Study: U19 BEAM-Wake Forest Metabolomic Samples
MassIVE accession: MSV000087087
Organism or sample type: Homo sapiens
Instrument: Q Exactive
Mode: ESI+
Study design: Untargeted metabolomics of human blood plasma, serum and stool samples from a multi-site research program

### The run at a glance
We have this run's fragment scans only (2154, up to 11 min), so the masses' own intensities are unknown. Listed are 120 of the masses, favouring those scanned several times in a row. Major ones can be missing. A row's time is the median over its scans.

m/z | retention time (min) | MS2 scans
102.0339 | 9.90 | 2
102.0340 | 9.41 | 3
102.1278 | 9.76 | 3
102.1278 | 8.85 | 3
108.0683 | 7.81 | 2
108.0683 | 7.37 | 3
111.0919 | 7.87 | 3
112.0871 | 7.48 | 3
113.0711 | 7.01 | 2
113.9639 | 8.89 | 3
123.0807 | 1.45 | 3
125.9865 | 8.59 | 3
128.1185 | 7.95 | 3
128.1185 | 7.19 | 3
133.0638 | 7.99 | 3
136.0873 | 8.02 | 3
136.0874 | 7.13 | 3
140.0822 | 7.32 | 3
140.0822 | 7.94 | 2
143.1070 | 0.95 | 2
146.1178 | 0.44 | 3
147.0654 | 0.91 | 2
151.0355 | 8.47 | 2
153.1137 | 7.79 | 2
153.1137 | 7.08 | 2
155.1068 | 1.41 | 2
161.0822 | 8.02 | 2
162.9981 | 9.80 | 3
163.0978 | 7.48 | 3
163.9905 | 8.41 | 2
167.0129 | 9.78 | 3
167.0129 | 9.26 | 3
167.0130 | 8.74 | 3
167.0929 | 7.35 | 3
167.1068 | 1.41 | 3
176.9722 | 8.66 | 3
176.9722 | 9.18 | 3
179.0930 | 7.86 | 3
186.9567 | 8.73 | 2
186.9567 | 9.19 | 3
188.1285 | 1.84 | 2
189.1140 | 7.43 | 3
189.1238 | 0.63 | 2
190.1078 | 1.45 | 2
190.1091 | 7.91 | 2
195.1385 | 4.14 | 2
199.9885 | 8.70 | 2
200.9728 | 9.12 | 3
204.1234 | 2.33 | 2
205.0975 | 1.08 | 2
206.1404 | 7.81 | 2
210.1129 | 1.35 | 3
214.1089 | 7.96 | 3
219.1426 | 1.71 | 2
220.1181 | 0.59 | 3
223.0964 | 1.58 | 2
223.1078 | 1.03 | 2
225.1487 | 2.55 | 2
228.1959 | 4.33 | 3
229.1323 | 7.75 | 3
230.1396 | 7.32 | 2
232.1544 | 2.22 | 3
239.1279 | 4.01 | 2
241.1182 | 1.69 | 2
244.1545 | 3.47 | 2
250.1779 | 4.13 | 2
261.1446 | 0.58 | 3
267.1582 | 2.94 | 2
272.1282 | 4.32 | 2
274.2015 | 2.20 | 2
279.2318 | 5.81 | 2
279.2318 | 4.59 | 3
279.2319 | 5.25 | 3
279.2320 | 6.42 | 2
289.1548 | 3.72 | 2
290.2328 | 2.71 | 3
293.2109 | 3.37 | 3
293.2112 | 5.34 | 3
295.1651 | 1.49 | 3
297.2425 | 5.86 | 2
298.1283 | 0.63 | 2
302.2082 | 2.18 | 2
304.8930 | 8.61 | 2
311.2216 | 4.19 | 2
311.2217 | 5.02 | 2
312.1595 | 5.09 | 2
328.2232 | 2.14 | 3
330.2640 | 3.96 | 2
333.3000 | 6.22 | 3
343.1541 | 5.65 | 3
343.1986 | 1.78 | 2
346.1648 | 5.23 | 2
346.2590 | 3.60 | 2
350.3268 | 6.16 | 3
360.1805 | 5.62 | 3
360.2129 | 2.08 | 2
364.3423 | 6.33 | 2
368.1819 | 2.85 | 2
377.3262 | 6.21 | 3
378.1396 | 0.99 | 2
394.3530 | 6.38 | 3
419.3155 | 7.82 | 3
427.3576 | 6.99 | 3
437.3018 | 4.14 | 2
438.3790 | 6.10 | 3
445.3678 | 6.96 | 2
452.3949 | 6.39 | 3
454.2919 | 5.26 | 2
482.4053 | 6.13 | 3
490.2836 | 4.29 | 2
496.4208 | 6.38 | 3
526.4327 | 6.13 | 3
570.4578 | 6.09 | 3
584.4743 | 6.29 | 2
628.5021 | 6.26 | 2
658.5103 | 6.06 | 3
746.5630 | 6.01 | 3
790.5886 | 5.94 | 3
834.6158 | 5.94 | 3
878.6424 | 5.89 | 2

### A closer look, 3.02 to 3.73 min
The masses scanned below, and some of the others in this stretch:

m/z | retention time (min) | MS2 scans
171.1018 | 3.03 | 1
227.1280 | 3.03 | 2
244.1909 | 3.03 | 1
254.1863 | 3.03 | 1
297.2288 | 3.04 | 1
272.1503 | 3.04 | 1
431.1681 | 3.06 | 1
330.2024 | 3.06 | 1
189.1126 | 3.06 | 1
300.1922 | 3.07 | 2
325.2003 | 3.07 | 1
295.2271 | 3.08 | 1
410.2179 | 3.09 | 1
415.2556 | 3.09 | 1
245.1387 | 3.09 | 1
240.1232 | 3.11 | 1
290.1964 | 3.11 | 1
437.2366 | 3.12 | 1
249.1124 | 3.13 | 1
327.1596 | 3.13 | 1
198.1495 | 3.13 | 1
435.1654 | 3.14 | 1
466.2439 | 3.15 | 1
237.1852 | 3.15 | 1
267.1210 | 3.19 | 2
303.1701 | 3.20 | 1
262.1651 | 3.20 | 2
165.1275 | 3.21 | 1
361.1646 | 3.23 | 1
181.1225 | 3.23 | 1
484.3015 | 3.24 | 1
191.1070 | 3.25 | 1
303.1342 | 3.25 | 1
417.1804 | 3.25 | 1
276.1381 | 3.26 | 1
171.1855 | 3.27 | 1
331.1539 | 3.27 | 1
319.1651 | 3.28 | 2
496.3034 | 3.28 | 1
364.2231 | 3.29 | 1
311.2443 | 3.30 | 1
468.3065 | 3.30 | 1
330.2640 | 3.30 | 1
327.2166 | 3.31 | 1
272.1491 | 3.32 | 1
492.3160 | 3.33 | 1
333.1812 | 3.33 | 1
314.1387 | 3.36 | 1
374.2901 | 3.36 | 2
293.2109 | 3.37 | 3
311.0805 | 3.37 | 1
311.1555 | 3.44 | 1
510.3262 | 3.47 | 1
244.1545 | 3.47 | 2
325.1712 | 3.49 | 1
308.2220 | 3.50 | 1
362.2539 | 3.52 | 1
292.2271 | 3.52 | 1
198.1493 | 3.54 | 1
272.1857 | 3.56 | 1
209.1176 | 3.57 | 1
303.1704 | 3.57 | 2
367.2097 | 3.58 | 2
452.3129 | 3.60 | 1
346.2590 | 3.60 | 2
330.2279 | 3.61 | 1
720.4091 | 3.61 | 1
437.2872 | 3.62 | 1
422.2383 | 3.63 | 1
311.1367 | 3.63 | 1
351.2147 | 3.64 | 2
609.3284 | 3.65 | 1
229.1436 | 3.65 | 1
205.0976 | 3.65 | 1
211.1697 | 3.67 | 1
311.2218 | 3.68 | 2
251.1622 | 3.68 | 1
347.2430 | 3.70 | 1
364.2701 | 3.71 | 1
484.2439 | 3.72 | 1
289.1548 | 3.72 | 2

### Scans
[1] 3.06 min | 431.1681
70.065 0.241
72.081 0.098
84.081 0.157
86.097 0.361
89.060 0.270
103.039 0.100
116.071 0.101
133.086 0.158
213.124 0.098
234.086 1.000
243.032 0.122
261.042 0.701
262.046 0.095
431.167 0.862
Low-mass fragments fit 133.086 C6H13O3+, 116.071 C5H10NO2+, 103.039 C4H7O3+, 89.060 C4H9O2+, 86.097 C5H12N+, 84.081 C5H10N+, 72.081 C4H10N+, 70.065 C4H8N+. No confident formula. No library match.

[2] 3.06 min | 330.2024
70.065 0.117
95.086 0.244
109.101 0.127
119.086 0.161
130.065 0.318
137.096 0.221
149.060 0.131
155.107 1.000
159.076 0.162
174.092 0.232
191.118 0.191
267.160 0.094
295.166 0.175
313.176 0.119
Likely formula C15H27N3O5 ([M+H]+, ion C15H28N3O5+). Likely class: Carboxylic acids and derivatives.
Chance of each structure for C15H27N3O5 [M+H]+: 0.44 5-(carbamoylamino)-2-(8-oxononanoylamino)pentanoic acid, CC(=O)CCCCCCC(=O)NC(CCCNC(N)=O)C(=O)O | 0.56 none of these
Peak formulas, by exact mass: 70.065: C4H8N+ | 95.086: C7H11+ | 109.101: C8H13+ | 119.086: C9H11+ | 130.065: C9H8N+ | 137.096: C9H13O+ (loss of C6H15N3O4) | 149.060: C9H9O2+ | 155.107: C9H15O2+ (loss of C6H13N3O3) | 159.076: C6H11N2O3+ (loss of C9H17NO2) | 174.092: C11H12NO+ | 295.166: C15H23N2O4+ (loss of H2O + NH3) | 313.176: C15H25N2O5+ (loss of NH3)

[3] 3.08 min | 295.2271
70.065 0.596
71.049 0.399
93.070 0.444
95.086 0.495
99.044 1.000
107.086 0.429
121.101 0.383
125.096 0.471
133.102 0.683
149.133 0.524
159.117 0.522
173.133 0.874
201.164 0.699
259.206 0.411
Losses from the precursor: 2 H2O to 259.206. Low-mass fragments fit 149.133 C11H17+, 133.102 C10H13+, 125.096 C8H13O+, 121.101 C9H13+, 107.086 C8H11+, 99.044 C5H7O2+, 95.086 C7H11+, 93.070 C7H9+, 71.049 C4H7O+, 70.065 C4H8N+. No confident formula. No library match.

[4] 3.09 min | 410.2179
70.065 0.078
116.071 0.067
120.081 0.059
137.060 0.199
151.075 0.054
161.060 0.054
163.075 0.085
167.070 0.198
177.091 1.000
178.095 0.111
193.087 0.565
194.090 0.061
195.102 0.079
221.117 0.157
Likely formula C21H28O7 ([M+NH4]+, ion C21H32NO7+).
Peak formulas, by exact mass: 137.060: C8H9O2+ | 151.075: C9H11O2+ | 161.060: C10H9O2+ | 163.075: C10H11O2+ | 167.070: C9H11O3+ | 177.091: C11H13O2+ | 193.087: C11H13O3+ | 195.102: C11H15O3+ | 221.117: C13H17O3+ (loss of C8H15NO4)

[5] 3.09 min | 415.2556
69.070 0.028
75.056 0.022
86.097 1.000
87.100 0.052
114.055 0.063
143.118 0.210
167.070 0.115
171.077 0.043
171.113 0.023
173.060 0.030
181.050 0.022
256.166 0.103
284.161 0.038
Likely formula C19H34N4O6 ([M+H]+, ion C19H35N4O6+).
Peak formulas, by exact mass: 86.097: C5H12N+ | 114.055: C5H8NO2+ | 143.118: C7H15N2O+ | 167.070: C9H11O3+ | 171.077: C7H11N2O3+ | 256.166: C12H22N3O3+ (loss of C7H13NO3)

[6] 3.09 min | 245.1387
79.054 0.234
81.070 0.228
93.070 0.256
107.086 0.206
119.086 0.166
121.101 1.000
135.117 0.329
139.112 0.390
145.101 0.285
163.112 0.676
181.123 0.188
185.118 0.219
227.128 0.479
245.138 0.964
Level 4: C12H21O5+.
Peak formulas, by exact mass: 79.054: C6H7+ (loss of C6H14O5) | 81.070: C6H9+ (loss of C6H12O5) | 93.070: C7H9+ (loss of C5H12O5) | 107.086: C8H11+ (loss of C4H10O5) | 119.086: C9H11+ | 121.101: C9H13+ (loss of C3H8O5) | 135.117: C10H15+ (loss of C2H6O5) | 139.112: C9H15O+ (loss of C3H6O4) | 145.101: C11H13+ | 163.112: C11H15O+ | 181.123: C11H17O2+ (loss of CH2O2 + H2O) | 185.118: C10H17O3+ (loss of C2H4O2) | 227.128: C12H19O4+ (loss of H2O) | 245.138: C12H21O5+ (precursor)

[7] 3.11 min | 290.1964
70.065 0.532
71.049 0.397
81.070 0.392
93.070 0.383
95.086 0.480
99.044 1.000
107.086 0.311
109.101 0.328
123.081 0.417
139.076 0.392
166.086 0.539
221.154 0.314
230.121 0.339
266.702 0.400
Composition C14H28NO5+; not identified further.
Peak formulas, by exact mass: 71.049: C4H7O+ | 81.070: C6H9+ | 93.070: C7H9+ | 95.086: C7H11+ (loss of C7H17NO5) | 99.044: C5H7O2+ (loss of C9H21NO3) | 107.086: C8H11+ | 109.101: C8H13+ (loss of C6H15NO5) | 123.081: C8H11O+ | 139.076: C8H11O2+

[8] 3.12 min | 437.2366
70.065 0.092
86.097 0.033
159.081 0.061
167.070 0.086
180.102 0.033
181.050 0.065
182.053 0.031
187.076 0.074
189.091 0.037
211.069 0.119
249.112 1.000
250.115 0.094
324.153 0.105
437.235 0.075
Comes out with scan 5, and together they fit one molecule, C19H34N4O6, as [M+H]+ there and [M+Na]+ here. The ion is then C19H34N4NaO6+.
Peak formulas, by exact mass: 70.065: C4H8N+ | 159.081: C11H11O+ | 167.070: C9H11O3+ | 181.050: C9H9O4+ | 187.076: C12H11O2+ | 211.069: C7H12N2NaO4+ | 249.112: C14H17O4+ | 324.153: C13H23N3NaO5+ (loss of C6H11NO) | 437.235: C19H34N4NaO6+ (precursor)

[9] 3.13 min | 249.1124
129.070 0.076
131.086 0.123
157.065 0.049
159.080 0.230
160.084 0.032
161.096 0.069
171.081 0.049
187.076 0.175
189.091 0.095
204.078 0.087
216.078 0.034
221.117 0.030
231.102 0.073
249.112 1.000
Composition C14H17O4+; not identified further.
Peak formulas, by exact mass: 129.070: C10H9+ (loss of C4H8O4) | 131.086: C10H11+ (loss of C4H6O4) | 157.065: C11H9O+ (loss of C3H8O3) | 159.080: C11H11O+ (loss of C3H6O3) | 161.096: C11H13O+ (loss of C3H4O3) | 171.081: C12H11O+ (loss of C2H6O3) | 187.076: C12H11O2+ (loss of C2H6O2) | 189.091: C12H13O2+ (loss of C2H4O2) | 204.078: C12H12O3+• | 216.078: C13H12O3+• | 221.117: C13H17O3+ (loss of CO) | 231.102: C14H15O3+ (loss of H2O) | 249.112: C14H17O4+ (precursor)

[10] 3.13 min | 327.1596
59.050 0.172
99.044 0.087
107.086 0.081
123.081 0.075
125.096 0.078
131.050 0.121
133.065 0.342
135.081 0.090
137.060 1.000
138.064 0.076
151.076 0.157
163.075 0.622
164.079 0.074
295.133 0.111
Composition C20H23O4+; not identified further.
Peak formulas, by exact mass: 59.050: C3H7O+ | 99.044: C5H7O2+ | 107.086: C8H11+ | 123.081: C8H11O+ | 125.096: C8H13O+ | 131.050: C9H7O+ (loss of C11H16O3) | 133.065: C9H9O+ (loss of C11H14O3) | 135.081: C9H11O+ (loss of C11H12O3) | 137.060: C8H9O2+ (loss of C12H14O2) | 151.076: C9H11O2+ (loss of C11H12O2) | 163.075: C10H11O2+ (loss of C10H12O2) | 295.133: C19H19O3+ (loss of CH4O)

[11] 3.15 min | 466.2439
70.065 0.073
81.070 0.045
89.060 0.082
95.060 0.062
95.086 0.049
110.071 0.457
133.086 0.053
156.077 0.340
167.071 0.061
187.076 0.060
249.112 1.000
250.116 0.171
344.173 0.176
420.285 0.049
Ion formula probably C24H36NO8+. The call may need more than this one scan.

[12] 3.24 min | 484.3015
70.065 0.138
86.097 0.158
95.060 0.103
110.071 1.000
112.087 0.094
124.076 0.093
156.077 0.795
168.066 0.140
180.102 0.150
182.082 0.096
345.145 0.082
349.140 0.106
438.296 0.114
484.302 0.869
Losses from the precursor: CH2O2 to 438.296. Candidate ion formulas, none certain: C24H42N3O7+, score 0.75. If right, neutral C24H41N3O7, [M+H]+. If C24H42N3O7+: fragment formulas: 438.296 C23H40N3O5+, 182.082 C9H12NO3+, 180.102 C10H14NO2+, 168.066 C8H10NO3+, 156.077 C6H10N3O2+, 124.076 C7H10NO+, 112.087 C5H10N3+, 110.071 C5H8N3+, 95.060 C5H7N2+, 86.097 C5H12N+, 70.065 C4H8N+. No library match. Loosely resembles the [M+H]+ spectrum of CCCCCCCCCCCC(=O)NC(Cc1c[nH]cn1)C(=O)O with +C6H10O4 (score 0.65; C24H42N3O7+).

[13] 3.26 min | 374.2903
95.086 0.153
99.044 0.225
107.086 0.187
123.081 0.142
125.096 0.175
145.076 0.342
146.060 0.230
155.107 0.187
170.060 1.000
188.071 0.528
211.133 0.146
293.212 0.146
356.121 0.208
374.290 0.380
Ion formula probably C20H40NO5+.
Peak formulas, by exact mass: 95.086: C7H11+ | 99.044: C5H7O2+ | 107.086: C8H11+ | 123.081: C8H11O+ | 125.096: C8H13O+ | 146.060: C9H8NO+ | 155.107: C9H15O2+ | 293.212: C18H29O3+ | 374.290: C20H40NO5+ (precursor)

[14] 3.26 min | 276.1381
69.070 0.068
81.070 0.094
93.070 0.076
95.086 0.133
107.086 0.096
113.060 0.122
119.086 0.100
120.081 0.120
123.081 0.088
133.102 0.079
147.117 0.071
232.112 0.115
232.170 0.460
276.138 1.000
Low-mass fragments fit 147.117 C11H15+, 133.102 C10H13+, 123.081 C8H11O+, 120.081 C8H10N+, 119.086 C9H11+, 113.060 C6H9O2+, 107.086 C8H11+, 95.086 C7H11+, 93.070 C7H9+, 81.070 C6H9+, 69.070 C5H9+. No confident formula. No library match.

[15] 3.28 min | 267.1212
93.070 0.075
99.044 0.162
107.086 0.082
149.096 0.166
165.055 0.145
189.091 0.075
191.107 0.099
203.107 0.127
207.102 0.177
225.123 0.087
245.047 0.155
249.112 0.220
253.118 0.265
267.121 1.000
Low-mass fragments fit 149.096 C10H13O+, 107.086 C8H11+, 99.044 C5H7O2+, 93.070 C7H9+. No confident formula. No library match.

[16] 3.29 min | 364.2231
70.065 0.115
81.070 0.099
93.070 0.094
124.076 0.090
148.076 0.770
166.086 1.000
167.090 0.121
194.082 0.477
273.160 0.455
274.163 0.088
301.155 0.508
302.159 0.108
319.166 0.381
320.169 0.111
Losses from the precursor: C2H7N to 319.166, C3H9NO2 to 273.160. Candidate ion formulas, none certain: C19H30N3O4+, score 0.71. If right, neutral C19H29N3O4, [M+H]+. If C19H30N3O4+: assigned product ions: 319.166 C17H23N2O4+, 301.155 C17H21N2O3+, 273.160 C16H21N2O2+, 194.082 C10H12NO3+, 166.086 C9H12NO2+, 148.076 C9H10NO+, 124.076 C7H10NO+, 93.070 C7H9+, 81.070 C6H9+, 70.065 C4H8N+. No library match.

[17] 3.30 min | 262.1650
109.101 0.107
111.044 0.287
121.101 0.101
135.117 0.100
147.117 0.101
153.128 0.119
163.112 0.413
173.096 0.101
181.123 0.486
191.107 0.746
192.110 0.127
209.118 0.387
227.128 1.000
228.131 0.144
Likely formula C12H20O5 ([M+NH4]+, ion C12H24NO5+).
Peak formulas, by exact mass: 109.101: C8H13+ (loss of C4H11NO5) | 111.044: C6H7O2+ | 121.101: C9H13+ | 135.117: C10H15+ | 147.117: C11H15+ | 153.128: C10H17O+ (loss of C2H7NO4) | 163.112: C11H15O+ | 173.096: C12H13O+ | 181.123: C11H17O2+ | 191.107: C12H15O2+ | 209.118: C12H17O3+ (loss of 2 H2O + NH3) | 227.128: C12H19O4+ (loss of H2O + NH3)

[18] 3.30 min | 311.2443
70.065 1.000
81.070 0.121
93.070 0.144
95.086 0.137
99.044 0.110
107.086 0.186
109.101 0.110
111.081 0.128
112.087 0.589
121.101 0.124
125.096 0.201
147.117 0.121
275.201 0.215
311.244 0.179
Low-mass fragments fit 147.117 C11H15+, 121.101 C9H13+, 112.087 C5H10N3+, 111.081 C7H11O+, 109.101 C8H13+, 107.086 C8H11+, 99.044 C5H7O2+, 95.086 C7H11+, 93.070 C7H9+, 81.070 C6H9+, 70.065 C4H8N+. Candidate ion formulas, none certain: C16H31N4O2+, score 0.39. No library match.

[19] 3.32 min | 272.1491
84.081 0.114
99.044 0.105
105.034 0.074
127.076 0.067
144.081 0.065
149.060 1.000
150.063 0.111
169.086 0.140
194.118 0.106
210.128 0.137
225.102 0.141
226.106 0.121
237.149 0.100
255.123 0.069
[M+NH4]+ of C13H18O5; best candidate, uncertain: 2-[2-(2-hydroxyethoxy)ethoxy]ethyl benzoate, O=C(OCCOCCOCCO)c1ccccc1.
Chance of each structure for C13H18O5 [M+NH4]+: 0.53 2-[2-(2-hydroxyethoxy)ethoxy]ethyl benzoate, O=C(OCCOCCOCCO)c1ccccc1 | 0.47 none of these
Peak formulas, by exact mass: 99.044: C5H7O2+ (loss of C8H15NO3) | 105.034: C7H5O+ | 127.076: C7H11O2+ (loss of C6H11NO3) | 149.060: C9H9O2+ | 169.086: C9H13O3+ (loss of C4H9NO2) | 194.118: C11H16NO2+ (loss of C2H6O3) | 255.123: C13H19O5+ (loss of NH3)

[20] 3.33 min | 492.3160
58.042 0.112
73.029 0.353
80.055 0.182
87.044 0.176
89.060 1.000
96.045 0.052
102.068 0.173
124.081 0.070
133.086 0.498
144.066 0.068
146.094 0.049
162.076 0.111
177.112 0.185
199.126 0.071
Candidate ion formulas, none certain: C24H46NO9+, score 0.70. If right, neutral C24H45NO9, [M+H]+. If C24H46NO9+: assigned ions: 177.112 C8H17O4+, 162.076 C6H12NO4+, 144.066 C6H10NO3+, 133.086 C6H13O3+, 96.045 C5H6NO+, 89.060 C4H9O2+, 87.044 C4H7O2+, 73.029 C3H5O2+. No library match.

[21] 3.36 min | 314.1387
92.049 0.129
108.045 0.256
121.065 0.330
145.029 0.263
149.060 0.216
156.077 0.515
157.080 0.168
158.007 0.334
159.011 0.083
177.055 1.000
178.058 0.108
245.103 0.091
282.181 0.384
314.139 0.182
[M+H]+ of C18H19NO4; best candidate, uncertain: feruloyltyramine, COc1cc(C=CC(=O)NCCc2ccc(O)cc2)ccc1O.
Chance of each structure for C18H19NO4 [M+H]+: 0.56 feruloyltyramine, COc1cc(C=CC(=O)NCCc2ccc(O)cc2)ccc1O | 0.12 COC(=Cc1ccc(O)cc1)C(=O)NCCc1ccc(O)cc1 | 0.03 COc1ccc(C=CC(=O)NCCc2ccc(O)cc2)cc1O | 0.29 none of these
Peak formulas, by exact mass: 92.049: C6H6N+ | 108.045: C6H6NO+ | 121.065: C8H9O+ (loss of C10H11NO3) | 145.029: C9H5O2+ (loss of C9H15NO2) | 149.060: C9H9O2+ (loss of C9H11NO2) | 177.055: C10H9O3+ (loss of C8H11NO) | 314.139: C18H20NO4+ (precursor)

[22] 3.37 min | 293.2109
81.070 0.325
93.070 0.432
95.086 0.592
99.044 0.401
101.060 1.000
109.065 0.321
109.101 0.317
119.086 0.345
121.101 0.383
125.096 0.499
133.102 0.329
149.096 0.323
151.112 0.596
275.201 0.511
Precursor ion composition C18H29O3+; no structure assigned.
Peak formulas, by exact mass: 81.070: C6H9+ | 93.070: C7H9+ | 95.086: C7H11+ (loss of C11H18O3) | 99.044: C5H7O2+ (loss of C13H22O) | 101.060: C5H9O2+ (loss of C13H20O) | 109.065: C7H9O+ (loss of C11H20O2) | 109.101: C8H13+ (loss of C10H16O3) | 119.086: C9H11+ (loss of C9H18O3) | 121.101: C9H13+ (loss of C9H16O3) | 125.096: C8H13O+ (loss of C10H16O2) | 133.102: C10H13+ (loss of C8H16O3) | 149.096: C10H13O+ (loss of C8H16O2) | 151.112: C10H15O+ (loss of C8H14O2) | 275.201: C18H27O2+ (loss of H2O)

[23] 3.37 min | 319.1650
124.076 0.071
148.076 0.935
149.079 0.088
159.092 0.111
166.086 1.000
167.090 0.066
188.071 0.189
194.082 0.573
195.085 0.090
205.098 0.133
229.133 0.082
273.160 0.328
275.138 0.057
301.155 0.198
Likely formula C17H22N2O4 ([M+H]+, ion C17H23N2O4+).
Peak formulas, by exact mass: 124.076: C7H10NO+ (loss of C10H13NO3) | 148.076: C9H10NO+ (loss of C8H13NO3) | 159.092: C10H11N2+ (loss of C7H12O4) | 166.086: C9H12NO2+ (loss of C8H11NO2) | 188.071: C11H10NO2+ (loss of C6H13NO2) | 194.082: C10H12NO3+ (loss of C7H11NO) | 205.098: C11H13N2O2+ (loss of C6H10O2) | 229.133: C14H17N2O+ (loss of C3H6O3) | 273.160: C16H21N2O2+ (loss of CH2O2) | 301.155: C17H21N2O3+ (loss of H2O)

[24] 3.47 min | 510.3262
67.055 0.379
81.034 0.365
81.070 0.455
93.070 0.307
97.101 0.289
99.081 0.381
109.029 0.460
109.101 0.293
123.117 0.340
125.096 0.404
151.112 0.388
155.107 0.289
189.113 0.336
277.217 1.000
Likely formula C24H44O10 ([M+NH4]+, ion C24H48NO10+).
Peak formulas, by exact mass: 67.055: C5H7+ | 81.034: C5H5O+ | 81.070: C6H9+ | 93.070: C7H9+ | 97.101: C7H13+ | 99.081: C6H11O+ | 109.029: C6H5O2+ | 109.101: C8H13+ | 123.117: C9H15+ | 125.096: C8H13O+ | 151.112: C10H15O+ | 155.107: C9H15O2+ | 189.113: C9H17O4+ | 277.217: C18H29O2+

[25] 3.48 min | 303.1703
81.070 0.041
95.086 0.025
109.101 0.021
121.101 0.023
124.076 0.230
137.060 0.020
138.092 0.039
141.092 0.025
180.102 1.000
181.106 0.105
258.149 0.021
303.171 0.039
Ion formula probably C17H23N2O3+.
Peak formulas, by exact mass: 81.070: C6H9+ | 124.076: C7H10NO+ (loss of C10H13NO2) | 180.102: C10H14NO2+ (loss of C7H9NO) | 303.171: C17H23N2O3+ (precursor)

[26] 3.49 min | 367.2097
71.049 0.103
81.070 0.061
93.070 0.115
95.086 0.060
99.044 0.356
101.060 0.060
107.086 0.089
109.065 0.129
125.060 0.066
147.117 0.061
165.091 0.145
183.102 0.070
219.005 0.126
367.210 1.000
Low-mass fragments fit 165.091 C10H13O2+, 147.117 C11H15+, 125.060 C7H9O2+, 109.065 C7H9O+, 107.086 C8H11+, 101.060 C5H9O2+, 99.044 C5H7O2+, 95.086 C7H11+, 93.070 C7H9+, 81.070 C6H9+, 71.049 C4H7O+. No confident formula. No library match.

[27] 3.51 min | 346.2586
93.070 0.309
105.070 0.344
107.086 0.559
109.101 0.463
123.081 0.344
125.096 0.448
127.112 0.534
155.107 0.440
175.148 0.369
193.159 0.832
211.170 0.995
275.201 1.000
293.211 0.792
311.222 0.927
Likely formula C18H32O5 ([M+NH4]+, ion C18H36NO5+).
Peak formulas, by exact mass: 93.070: C7H9+ | 105.070: C8H9+ | 107.086: C8H11+ | 109.101: C8H13+ | 123.081: C8H11O+ | 125.096: C8H13O+ | 127.112: C8H15O+ | 155.107: C9H15O2+ (loss of C9H21NO3) | 175.148: C13H19+ | 211.170: C13H23O2+ (loss of C5H13NO3) | 275.201: C18H27O2+ | 293.211: C18H29O3+ (loss of 2 H2O + NH3) | 311.222: C18H31O4+ (loss of H2O + NH3)

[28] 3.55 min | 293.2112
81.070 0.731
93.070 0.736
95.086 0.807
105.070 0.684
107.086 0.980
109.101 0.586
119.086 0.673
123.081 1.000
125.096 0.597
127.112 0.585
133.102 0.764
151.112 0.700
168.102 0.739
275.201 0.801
Composition C18H29O3+; not identified further.
Peak formulas, by exact mass: 81.070: C6H9+ | 93.070: C7H9+ | 95.086: C7H11+ (loss of C11H18O3) | 105.070: C8H9+ (loss of C10H20O3) | 107.086: C8H11+ (loss of C10H18O3) | 109.101: C8H13+ (loss of C10H16O3) | 119.086: C9H11+ (loss of C9H18O3) | 123.081: C8H11O+ (loss of C10H18O2) | 125.096: C8H13O+ (loss of C10H16O2) | 127.112: C8H15O+ (loss of C10H14O2) | 133.102: C10H13+ (loss of C8H16O3) | 151.112: C10H15O+ (loss of C8H14O2) | 275.201: C18H27O2+ (loss of H2O)

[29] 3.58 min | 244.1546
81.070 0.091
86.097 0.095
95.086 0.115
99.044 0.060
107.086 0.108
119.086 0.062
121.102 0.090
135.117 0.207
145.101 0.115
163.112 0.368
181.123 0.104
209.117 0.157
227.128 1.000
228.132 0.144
Composition C12H22NO4+; not identified further.
Peak formulas, by exact mass: 81.070: C6H9+ (loss of C6H13NO4) | 95.086: C7H11+ (loss of C5H11NO4) | 99.044: C5H7O2+ (loss of C7H15NO2) | 107.086: C8H11+ (loss of C4H11NO4) | 119.086: C9H11+ | 121.102: C9H13+ (loss of C3H9NO4) | 135.117: C10H15+ (loss of C2H7NO4) | 145.101: C11H13+ | 163.112: C11H15O+ | 181.123: C11H17O2+ (loss of CH5NO2) | 209.117: C12H17O3+ (loss of H2O + NH3) | 227.128: C12H19O4+ (loss of NH3)

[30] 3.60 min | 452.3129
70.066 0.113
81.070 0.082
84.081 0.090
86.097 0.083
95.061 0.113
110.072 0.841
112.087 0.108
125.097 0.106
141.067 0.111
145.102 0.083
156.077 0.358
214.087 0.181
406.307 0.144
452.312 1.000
Likely formula C24H41N3O5 ([M+H]+, ion C24H42N3O5+). A better scan would help confirm this.
Peak formulas, by exact mass: 70.066: C4H8N+ | 81.070: C6H9+ | 84.081: C5H10N+ | 86.097: C5H12N+ | 95.061: C5H7N2+ | 110.072: C5H8N3+ | 112.087: C5H10N3+ | 125.097: C8H13O+ | 141.067: C6H9N2O2+ | 145.102: C11H13+ | 156.077: C6H10N3O2+ | 214.087: C13H12NO2+ | 406.307: C23H40N3O3+ (loss of CH2O2) | 452.312: C24H42N3O5+ (precursor)

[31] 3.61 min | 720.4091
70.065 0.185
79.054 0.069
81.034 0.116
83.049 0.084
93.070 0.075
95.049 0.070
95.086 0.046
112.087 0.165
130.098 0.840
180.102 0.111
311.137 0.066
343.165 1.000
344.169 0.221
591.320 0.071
Low-mass fragments fit 130.098 C5H12N3O+, 112.087 C5H10N3+, 95.049 C6H7O+, 93.070 C7H9+, 83.049 C5H7O+, 81.034 C5H5O+, 79.054 C6H7+, 70.065 C4H8N+. No confident formula. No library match.

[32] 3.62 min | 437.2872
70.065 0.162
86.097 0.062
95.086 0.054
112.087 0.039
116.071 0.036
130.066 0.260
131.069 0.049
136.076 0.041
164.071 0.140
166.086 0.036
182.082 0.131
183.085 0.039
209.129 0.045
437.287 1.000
Candidate ion formulas, none certain: C21H37N6O4+, score 0.75. If right, neutral C21H36N6O4, [M+H]+. If C21H37N6O4+: peaks explained: 209.129 C11H17N2O2+, 182.082 C9H12NO3+, 166.086 C9H12NO2+, 164.071 C9H10NO2+, 136.076 C8H10NO+, 130.066 C9H8N+, 116.071 C5H10NO2+, 112.087 C5H10N3+, 95.086 C7H11+, 86.097 C5H12N+, 70.065 C4H8N+. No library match.

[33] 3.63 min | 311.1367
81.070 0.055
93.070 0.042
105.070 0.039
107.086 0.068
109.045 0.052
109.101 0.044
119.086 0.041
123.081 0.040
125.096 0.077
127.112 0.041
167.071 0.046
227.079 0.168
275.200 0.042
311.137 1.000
[M+Na]+ of C16H20N2O3; probably Trp-C5:0, CCCCC(=O)NC(Cc1c[nH]c2ccccc12)C(=O)O or a near isomer. Likely class: Carboxylic acids and derivatives. Another ion of the same compound would help confirm this.
Peak formulas, by exact mass: 81.070: C6H9+ | 93.070: C7H9+ | 105.070: C8H9+ | 107.086: C8H11+ | 109.101: C8H13+ | 119.086: C9H11+ (loss of C7H9N2NaO3) | 123.081: C8H11O+ (loss of C8H9N2NaO2) | 125.096: C8H13O+ (loss of C8H7N2NaO2) | 127.112: C8H15O+ (loss of C8H5N2NaO2) | 167.071: C9H11O3+ (loss of C7H9N2Na) | 227.079: C11H12N2NaO2+ (loss of C5H8O) | 311.137: C16H20N2NaO3+ (precursor)

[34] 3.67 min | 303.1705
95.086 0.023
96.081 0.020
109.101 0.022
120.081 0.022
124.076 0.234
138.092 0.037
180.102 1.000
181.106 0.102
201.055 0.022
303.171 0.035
Ion formula probably C17H23N2O3+.
Peak formulas, by exact mass: 124.076: C7H10NO+ (loss of C10H13NO2) | 180.102: C10H14NO2+ (loss of C7H9NO) | 303.171: C17H23N2O3+ (precursor)

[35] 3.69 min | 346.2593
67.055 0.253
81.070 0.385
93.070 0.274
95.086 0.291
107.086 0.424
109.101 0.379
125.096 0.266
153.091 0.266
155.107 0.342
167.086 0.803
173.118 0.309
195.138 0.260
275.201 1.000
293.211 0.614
Likely formula C18H32O5 ([M+NH4]+, ion C18H36NO5+).
Peak formulas, by exact mass: 67.055: C5H7+ | 81.070: C6H9+ | 93.070: C7H9+ | 95.086: C7H11+ | 107.086: C8H11+ | 109.101: C8H13+ | 125.096: C8H13O+ | 153.091: C9H13O2+ | 155.107: C9H15O2+ (loss of C9H21NO3) | 167.086: C13H11+ | 173.118: C9H17O3+ (loss of C9H19NO2) | 275.201: C18H27O2+ | 293.211: C18H29O3+ (loss of 2 H2O + NH3)

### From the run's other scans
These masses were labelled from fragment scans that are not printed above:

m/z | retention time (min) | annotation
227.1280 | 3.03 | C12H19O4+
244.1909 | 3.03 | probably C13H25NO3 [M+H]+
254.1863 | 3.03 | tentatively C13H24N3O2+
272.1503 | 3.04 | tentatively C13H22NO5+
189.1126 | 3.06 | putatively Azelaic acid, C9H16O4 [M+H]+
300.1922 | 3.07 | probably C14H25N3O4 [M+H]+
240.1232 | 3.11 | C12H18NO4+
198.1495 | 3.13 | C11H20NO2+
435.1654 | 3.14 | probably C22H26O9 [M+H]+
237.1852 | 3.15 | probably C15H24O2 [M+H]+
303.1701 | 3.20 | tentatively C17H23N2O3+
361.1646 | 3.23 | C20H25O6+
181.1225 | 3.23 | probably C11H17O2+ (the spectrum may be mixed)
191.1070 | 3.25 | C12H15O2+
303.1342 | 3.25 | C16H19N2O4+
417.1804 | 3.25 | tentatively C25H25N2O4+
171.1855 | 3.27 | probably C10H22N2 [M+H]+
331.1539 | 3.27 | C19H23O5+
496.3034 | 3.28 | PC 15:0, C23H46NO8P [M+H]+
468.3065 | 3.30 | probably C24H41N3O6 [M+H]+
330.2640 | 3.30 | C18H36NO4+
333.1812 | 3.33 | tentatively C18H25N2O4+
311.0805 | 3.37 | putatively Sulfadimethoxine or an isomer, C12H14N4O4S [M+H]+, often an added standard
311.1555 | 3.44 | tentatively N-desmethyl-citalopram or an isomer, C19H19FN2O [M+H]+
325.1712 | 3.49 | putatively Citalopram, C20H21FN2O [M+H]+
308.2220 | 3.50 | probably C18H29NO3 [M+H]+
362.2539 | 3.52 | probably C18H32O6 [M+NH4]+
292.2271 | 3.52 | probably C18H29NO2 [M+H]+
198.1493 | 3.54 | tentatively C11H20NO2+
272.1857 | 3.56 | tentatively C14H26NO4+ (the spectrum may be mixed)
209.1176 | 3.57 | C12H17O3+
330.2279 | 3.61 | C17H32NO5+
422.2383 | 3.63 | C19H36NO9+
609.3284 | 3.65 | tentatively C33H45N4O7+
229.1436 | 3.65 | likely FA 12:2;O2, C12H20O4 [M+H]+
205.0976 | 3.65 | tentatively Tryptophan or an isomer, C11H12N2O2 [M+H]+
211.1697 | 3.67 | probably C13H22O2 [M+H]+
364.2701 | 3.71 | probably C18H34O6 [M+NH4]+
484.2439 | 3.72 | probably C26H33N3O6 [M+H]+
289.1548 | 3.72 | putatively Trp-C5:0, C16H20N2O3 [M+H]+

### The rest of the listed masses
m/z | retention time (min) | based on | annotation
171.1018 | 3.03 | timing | probably [M+H-H2O]+ of the molecule that gives 189.1126 (putatively Azelaic acid)
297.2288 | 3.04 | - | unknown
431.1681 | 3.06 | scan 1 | unknown
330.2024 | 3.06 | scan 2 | probably C15H27N3O5 [M+H]+
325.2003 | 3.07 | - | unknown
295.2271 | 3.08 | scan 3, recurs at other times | unknown (perhaps background, or a peak's tail)
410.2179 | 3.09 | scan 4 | probably C21H28O7 [M+NH4]+
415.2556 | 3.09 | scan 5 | probably C19H34N4O6 [M+H]+
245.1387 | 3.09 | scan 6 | C12H21O5+
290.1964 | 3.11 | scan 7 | C14H28NO5+
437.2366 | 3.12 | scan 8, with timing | probably [M+Na]+ of the molecule that gives 415.2556 (C19H34N4O6)
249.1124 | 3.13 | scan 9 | C14H17O4+
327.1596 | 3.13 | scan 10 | C20H23O4+
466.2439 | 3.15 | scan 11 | tentatively C24H36NO8+
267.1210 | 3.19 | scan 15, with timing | probably [M+Na]+ of the molecule that gives 262.1651 (C12H20O5)
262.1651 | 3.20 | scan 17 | probably C12H20O5 [M+NH4]+
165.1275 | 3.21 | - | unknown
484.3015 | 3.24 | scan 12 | unknown
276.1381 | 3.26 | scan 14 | unknown
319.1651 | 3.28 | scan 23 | probably C17H22N2O4 [M+H]+
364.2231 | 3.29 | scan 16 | unknown
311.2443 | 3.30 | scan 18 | unknown
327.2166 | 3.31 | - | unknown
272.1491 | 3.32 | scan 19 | tentatively 2-[2-(2-hydroxyethoxy)ethoxy]ethyl benzoate, C13H18O5 [M+NH4]+, usually a lab contaminant
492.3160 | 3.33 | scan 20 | unknown
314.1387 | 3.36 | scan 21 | tentatively feruloyltyramine, C18H19NO4 [M+H]+
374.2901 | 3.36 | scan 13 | tentatively C20H40NO5+
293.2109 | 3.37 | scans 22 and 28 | C18H29O3+
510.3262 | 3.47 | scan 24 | probably C24H44O10 [M+NH4]+
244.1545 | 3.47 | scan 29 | C12H22NO4+
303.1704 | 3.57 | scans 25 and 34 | tentatively C17H23N2O3+
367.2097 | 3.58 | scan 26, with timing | probably [M+Na]+ of the molecule that gives 362.2539 (C18H32O6)
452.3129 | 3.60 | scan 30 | probably C24H41N3O5 [M+H]+
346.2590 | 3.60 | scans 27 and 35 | probably C18H32O5 [M+NH4]+
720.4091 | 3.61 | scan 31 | unknown
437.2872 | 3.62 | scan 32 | unknown
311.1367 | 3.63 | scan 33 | likely Trp-C5:0 or an isomer, C16H20N2O3 [M+Na]+
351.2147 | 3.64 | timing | probably [M+Na]+ of the molecule that gives 346.2590 (C18H32O5)
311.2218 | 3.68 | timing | probably [M+H-H2O]+ of the molecule that gives 346.2590 (C18H32O5)
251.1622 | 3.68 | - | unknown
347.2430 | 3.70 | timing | probably [M+H]+ of the molecule that gives 364.2701 (C18H34O6)

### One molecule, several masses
- At 3.06 min, 2 masses probably come from one molecule, putatively Azelaic acid (C9H16O4): 189.1126 [M+H]+ and 171.1018 [M+H-H2O]+.
- At 3.09 min, 2 masses probably come from one molecule, C19H34N4O6: 415.2556 [M+H]+ and 437.2366 [M+Na]+.
- At 3.20 min, 2 masses probably come from one molecule, C12H20O5: 262.1651 [M+NH4]+ and 267.1210 [M+Na]+.
- At 3.52 min, 2 masses probably come from one molecule, C18H32O6: 362.2539 [M+NH4]+ and 367.2097 [M+Na]+.
- At 3.60 min, 3 masses probably come from one molecule, C18H32O5: 346.2590 [M+NH4]+, 351.2147 [M+Na]+ and 311.2218 [M+H-H2O]+.
- At 3.71 min, 2 masses probably come from one molecule, C18H34O6: 364.2701 [M+NH4]+ and 347.2430 [M+H]+.